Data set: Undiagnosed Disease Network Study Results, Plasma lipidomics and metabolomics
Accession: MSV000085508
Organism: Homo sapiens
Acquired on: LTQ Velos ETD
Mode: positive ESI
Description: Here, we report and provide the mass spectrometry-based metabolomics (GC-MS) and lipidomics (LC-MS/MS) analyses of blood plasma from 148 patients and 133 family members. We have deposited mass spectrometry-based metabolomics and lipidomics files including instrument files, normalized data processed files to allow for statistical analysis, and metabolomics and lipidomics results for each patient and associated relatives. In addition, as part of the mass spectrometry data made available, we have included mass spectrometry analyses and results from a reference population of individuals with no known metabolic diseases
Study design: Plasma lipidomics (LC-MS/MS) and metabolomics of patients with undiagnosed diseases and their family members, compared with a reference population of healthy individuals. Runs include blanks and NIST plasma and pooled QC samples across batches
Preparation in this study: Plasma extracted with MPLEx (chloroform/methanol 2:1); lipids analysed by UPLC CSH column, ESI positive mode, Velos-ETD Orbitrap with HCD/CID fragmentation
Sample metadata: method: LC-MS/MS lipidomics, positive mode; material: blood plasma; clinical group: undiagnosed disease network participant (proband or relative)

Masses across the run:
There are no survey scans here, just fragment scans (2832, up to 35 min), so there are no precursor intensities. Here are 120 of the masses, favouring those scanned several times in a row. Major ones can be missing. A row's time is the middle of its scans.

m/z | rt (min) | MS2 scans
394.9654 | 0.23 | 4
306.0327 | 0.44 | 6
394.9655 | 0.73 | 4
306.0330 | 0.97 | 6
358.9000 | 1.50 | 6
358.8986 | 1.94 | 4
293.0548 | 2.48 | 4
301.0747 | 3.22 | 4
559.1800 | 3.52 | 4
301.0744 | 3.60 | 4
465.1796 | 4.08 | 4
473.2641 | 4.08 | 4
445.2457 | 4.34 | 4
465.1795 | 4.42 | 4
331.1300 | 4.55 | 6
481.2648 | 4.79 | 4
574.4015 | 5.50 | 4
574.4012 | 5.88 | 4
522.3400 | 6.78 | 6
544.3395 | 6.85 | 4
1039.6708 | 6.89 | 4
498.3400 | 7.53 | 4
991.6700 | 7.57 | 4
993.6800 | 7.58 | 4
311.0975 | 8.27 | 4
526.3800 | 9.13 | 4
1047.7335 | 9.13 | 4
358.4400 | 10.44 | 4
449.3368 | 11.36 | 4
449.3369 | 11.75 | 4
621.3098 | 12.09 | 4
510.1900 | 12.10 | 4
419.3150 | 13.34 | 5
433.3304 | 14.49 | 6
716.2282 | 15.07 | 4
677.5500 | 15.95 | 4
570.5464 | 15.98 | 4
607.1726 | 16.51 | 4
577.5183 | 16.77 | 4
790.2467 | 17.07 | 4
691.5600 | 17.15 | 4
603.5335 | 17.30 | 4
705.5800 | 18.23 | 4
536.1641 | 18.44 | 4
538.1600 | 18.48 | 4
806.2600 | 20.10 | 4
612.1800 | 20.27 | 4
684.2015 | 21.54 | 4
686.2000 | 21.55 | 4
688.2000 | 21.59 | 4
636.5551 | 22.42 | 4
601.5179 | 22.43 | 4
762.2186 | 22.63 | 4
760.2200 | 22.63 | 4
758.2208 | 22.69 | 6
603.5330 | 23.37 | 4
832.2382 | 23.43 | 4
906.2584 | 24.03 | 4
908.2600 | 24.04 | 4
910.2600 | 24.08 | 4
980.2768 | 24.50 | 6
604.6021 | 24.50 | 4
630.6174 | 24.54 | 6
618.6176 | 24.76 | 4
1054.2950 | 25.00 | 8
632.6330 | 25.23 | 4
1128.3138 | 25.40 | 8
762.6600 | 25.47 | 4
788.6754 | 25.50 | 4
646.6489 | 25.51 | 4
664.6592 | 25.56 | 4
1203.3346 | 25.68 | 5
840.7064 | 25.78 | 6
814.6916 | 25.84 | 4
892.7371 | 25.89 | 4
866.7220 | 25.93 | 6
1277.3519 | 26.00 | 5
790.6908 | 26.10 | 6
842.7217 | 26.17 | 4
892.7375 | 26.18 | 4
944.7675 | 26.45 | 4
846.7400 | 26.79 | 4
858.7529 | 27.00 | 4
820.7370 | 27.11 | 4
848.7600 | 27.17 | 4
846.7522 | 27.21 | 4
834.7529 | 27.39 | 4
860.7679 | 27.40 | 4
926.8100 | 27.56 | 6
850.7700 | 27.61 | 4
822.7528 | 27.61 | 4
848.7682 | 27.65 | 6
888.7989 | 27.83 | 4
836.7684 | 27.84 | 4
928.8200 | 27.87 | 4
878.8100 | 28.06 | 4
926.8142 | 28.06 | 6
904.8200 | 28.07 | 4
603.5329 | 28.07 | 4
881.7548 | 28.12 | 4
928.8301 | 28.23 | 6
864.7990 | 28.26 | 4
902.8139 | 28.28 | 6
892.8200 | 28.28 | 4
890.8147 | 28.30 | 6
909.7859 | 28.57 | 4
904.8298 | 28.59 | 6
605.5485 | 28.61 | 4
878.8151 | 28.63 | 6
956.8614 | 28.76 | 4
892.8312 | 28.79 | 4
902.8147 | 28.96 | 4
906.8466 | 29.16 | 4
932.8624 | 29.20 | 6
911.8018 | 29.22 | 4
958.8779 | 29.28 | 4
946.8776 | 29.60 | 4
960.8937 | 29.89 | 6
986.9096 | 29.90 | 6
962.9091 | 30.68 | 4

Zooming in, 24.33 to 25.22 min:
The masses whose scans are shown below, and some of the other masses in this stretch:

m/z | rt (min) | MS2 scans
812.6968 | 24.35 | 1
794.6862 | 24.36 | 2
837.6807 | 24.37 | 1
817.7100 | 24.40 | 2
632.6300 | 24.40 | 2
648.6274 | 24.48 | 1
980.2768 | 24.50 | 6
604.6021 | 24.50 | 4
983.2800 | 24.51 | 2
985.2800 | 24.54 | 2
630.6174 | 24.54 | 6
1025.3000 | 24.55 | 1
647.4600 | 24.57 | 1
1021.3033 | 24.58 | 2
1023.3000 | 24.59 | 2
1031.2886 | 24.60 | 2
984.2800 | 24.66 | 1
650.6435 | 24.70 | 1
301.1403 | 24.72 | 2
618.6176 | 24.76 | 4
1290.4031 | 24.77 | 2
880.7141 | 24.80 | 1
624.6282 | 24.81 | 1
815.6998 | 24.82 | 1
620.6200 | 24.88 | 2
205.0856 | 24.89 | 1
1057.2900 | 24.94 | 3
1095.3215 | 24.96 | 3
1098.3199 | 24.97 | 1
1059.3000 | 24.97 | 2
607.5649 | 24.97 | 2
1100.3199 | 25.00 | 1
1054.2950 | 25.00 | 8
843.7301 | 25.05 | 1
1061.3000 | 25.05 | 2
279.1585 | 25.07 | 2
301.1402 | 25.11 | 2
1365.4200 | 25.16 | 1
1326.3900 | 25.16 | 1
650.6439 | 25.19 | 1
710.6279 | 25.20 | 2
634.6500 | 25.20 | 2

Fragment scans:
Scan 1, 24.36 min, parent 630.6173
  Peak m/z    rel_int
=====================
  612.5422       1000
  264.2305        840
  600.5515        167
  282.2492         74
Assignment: Best ion formula, uncertain: C42H80NO2+. A better scan would help confirm this. Some main peaks are unassigned, so the spectrum may be mixed.

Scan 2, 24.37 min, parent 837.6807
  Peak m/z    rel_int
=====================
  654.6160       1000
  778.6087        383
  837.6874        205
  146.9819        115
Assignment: Probably SM 42:1;O2, C47H95N2O6P, as [M+Na]+. (p = 0.83).
Peaks: m/z 146.9819 C2H5NaO4P+; m/z 778.6087 C44H86NNaO6P+ (C3H9N lost); m/z 837.6874 C47H95N2NaO6P+ (precursor)

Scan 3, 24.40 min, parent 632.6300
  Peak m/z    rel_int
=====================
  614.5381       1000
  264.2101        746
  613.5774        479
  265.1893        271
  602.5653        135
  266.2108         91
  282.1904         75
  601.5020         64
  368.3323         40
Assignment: Composition C42H82NO2+; not identified further. A better scan would help confirm this. Some main peaks are unassigned, so the spectrum may be mixed.

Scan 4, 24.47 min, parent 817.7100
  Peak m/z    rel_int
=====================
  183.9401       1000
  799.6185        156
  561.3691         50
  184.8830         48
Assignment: Best ion formula, uncertain: C47H98N2O6P+. A better scan would help confirm this. Some main peaks are unassigned, so the spectrum may be mixed.

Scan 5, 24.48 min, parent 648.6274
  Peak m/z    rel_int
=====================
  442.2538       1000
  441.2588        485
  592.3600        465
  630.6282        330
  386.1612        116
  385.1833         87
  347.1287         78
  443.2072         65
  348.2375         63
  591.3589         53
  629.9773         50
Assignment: Best ion formula, uncertain: C42H82NO3+. Some main peaks are unassigned, so the spectrum may be mixed.

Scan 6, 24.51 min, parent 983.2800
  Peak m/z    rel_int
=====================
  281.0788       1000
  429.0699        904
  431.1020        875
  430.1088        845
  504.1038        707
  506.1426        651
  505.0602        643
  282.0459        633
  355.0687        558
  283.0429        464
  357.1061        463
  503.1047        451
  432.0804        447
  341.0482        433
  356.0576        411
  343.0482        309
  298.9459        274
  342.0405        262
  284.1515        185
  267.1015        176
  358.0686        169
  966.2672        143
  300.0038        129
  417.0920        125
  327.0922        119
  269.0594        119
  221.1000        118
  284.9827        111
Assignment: Best ion formula, uncertain: C43H52NO25+. What was isolated is the M+1 isotope of that ion. (p = 0.70)

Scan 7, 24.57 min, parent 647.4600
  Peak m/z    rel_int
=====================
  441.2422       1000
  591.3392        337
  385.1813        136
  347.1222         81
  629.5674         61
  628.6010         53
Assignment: Composition C42H64O3P+; not identified further. A better scan would help confirm this. Some main peaks are unassigned, so the spectrum may be mixed.

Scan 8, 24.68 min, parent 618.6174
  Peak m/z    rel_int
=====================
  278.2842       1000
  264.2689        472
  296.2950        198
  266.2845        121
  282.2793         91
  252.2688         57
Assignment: [M+H-H2O]+ of Cer 41:1;O2, C41H81NO3 (rule-based lipid annotation).
Peaks: m/z 252.2688 C17H34N+; m/z 264.2689 C18H34N+; m/z 266.2845 C18H36N+; m/z 278.2842 C19H36N+; m/z 282.2793 C18H36NO+; m/z 296.2950 C19H38NO+

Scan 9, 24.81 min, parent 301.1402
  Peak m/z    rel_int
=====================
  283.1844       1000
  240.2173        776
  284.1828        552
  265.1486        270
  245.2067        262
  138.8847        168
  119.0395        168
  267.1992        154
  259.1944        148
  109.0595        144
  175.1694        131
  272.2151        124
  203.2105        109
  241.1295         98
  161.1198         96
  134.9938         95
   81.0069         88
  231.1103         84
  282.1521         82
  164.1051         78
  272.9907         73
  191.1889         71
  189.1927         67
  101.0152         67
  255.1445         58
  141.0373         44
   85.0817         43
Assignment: Composition C16H22NaO4+; not identified further. Another ion of the same compound would help confirm this. Some main peaks are unassigned, so the spectrum may be mixed.

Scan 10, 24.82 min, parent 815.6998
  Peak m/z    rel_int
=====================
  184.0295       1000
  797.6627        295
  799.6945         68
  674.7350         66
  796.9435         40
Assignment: Best ion formula, uncertain: C47H96N2O6P+.

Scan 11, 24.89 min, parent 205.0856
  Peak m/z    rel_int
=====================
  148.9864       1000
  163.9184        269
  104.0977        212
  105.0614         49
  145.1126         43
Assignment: Best ion formula, uncertain: C12H13O3+. A better scan would help confirm this. Some main peaks are unassigned, so the spectrum may be mixed.

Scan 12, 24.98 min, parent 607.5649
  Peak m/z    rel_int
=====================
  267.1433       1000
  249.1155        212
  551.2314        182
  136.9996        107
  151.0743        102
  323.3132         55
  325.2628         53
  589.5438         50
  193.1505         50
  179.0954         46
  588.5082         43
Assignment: Composition C39H75O4+; not identified further. A better scan would help confirm this. Some main peaks are unassigned, so the spectrum may be mixed.

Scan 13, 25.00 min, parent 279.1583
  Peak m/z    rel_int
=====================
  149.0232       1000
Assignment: Likely formula C16H22O4 ([M+H]+, ion C16H23O4+). (p = 0.77).
Peaks: m/z 149.0232 C8H5O3+ (C8H18O lost)
Ranked candidates for C16H22O4 [M+H]+: Dibutyl phthalate, CCCCOC(=O)c1ccccc1C(=O)OCCCC, p=27%; Diisobutyl phthalate, CC(C)COC(=O)c1ccccc1C(=O)OCC(C)C, p=8%; Octyl hydrogen phthalate, CCCCCCCCOC(=O)c1ccccc1C(=O)O, p=7%; not listed, p=58%

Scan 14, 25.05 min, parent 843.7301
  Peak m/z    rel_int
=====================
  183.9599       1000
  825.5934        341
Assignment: Best ion formula, uncertain: C49H100N2O6P+. A better scan would help confirm this. Some main peaks are unassigned, so the spectrum may be mixed.

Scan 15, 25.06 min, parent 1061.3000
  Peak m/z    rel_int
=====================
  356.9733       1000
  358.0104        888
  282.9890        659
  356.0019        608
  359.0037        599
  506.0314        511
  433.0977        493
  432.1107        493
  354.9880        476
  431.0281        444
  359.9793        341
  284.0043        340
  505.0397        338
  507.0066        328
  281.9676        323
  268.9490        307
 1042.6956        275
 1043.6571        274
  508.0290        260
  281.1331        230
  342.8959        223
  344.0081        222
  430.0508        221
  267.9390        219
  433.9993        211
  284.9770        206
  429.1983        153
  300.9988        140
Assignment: Reads as siloxane background ion. A better scan would help confirm this. (p = 0.93)

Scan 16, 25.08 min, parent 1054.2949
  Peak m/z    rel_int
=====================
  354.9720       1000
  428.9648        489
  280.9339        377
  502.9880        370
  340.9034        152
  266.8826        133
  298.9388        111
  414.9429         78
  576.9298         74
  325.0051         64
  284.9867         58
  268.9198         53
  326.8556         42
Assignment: Reads as siloxane background ion. A better scan would help confirm this. (p = 0.93)

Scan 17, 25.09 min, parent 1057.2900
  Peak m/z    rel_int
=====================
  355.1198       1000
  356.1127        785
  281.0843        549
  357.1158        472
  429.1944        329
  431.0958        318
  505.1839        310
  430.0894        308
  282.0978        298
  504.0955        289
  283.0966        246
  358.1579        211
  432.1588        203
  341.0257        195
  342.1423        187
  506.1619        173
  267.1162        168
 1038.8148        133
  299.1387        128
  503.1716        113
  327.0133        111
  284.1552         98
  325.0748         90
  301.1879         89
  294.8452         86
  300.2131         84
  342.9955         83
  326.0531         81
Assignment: Reads as siloxane background ion. A better scan would help confirm this. (p = 0.93)

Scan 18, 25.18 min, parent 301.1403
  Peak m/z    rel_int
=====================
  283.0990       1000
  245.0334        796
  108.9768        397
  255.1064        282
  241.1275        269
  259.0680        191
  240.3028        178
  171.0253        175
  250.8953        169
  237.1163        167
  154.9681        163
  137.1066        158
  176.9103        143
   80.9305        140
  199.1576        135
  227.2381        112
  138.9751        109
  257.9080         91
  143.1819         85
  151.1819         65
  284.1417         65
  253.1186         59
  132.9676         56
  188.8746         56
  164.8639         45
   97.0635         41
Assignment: Composition C16H22NaO4+; not identified further. Another ion of the same compound would help confirm this.

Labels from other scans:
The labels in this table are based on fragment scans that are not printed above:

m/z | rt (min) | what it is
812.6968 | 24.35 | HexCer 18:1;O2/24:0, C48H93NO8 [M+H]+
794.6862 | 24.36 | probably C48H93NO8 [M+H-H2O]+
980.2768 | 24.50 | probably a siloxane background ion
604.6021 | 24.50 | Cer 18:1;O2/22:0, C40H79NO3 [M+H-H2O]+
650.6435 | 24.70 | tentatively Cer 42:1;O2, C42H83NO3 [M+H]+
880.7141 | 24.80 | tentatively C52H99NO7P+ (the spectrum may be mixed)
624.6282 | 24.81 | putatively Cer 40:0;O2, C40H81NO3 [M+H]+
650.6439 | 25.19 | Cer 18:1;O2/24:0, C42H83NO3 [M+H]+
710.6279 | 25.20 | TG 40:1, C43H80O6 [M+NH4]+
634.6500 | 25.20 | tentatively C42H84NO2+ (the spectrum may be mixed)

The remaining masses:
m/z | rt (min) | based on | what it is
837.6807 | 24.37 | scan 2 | likely SM 42:1;O2, C47H95N2O6P [M+Na]+
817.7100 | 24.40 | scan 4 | tentatively C47H98N2O6P+ (the spectrum may be mixed)
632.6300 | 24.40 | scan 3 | probably C42H82NO2+ (the spectrum may be mixed)
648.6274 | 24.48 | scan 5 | tentatively C42H82NO3+ (the spectrum may be mixed)
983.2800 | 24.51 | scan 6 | perhaps an isotope peak of C43H52NO25+
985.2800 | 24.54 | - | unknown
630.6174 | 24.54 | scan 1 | tentatively C42H80NO2+ (the spectrum may be mixed)
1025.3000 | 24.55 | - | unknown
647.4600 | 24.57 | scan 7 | probably C42H64O3P+ (the spectrum may be mixed)
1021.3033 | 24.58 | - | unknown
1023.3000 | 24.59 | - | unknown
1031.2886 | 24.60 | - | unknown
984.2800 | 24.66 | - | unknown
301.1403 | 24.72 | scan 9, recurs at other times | probably C16H22NaO4+ (the spectrum may be mixed) (perhaps background, or a peak's tail)
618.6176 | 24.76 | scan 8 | Cer 41:1;O2, C41H81NO3 [M+H-H2O]+
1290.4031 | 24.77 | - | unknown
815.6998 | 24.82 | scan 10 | tentatively C47H96N2O6P+
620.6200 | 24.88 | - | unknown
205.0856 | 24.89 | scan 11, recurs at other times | tentatively C12H13O3+ (the spectrum may be mixed) (perhaps background, or a peak's tail)
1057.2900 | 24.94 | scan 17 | probably a siloxane background ion
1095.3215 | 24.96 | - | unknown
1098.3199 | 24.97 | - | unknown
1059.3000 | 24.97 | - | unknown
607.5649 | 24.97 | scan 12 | probably C39H75O4+ (the spectrum may be mixed)
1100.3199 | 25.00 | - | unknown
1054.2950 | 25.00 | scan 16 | probably a siloxane background ion
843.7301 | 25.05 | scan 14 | tentatively C49H100N2O6P+ (the spectrum may be mixed)
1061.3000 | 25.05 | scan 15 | probably a siloxane background ion
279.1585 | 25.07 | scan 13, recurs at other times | probably C16H22O4 [M+H]+ (perhaps background, or a peak's tail)
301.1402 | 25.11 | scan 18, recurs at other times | probably C16H22NaO4+ (perhaps background, or a peak's tail)
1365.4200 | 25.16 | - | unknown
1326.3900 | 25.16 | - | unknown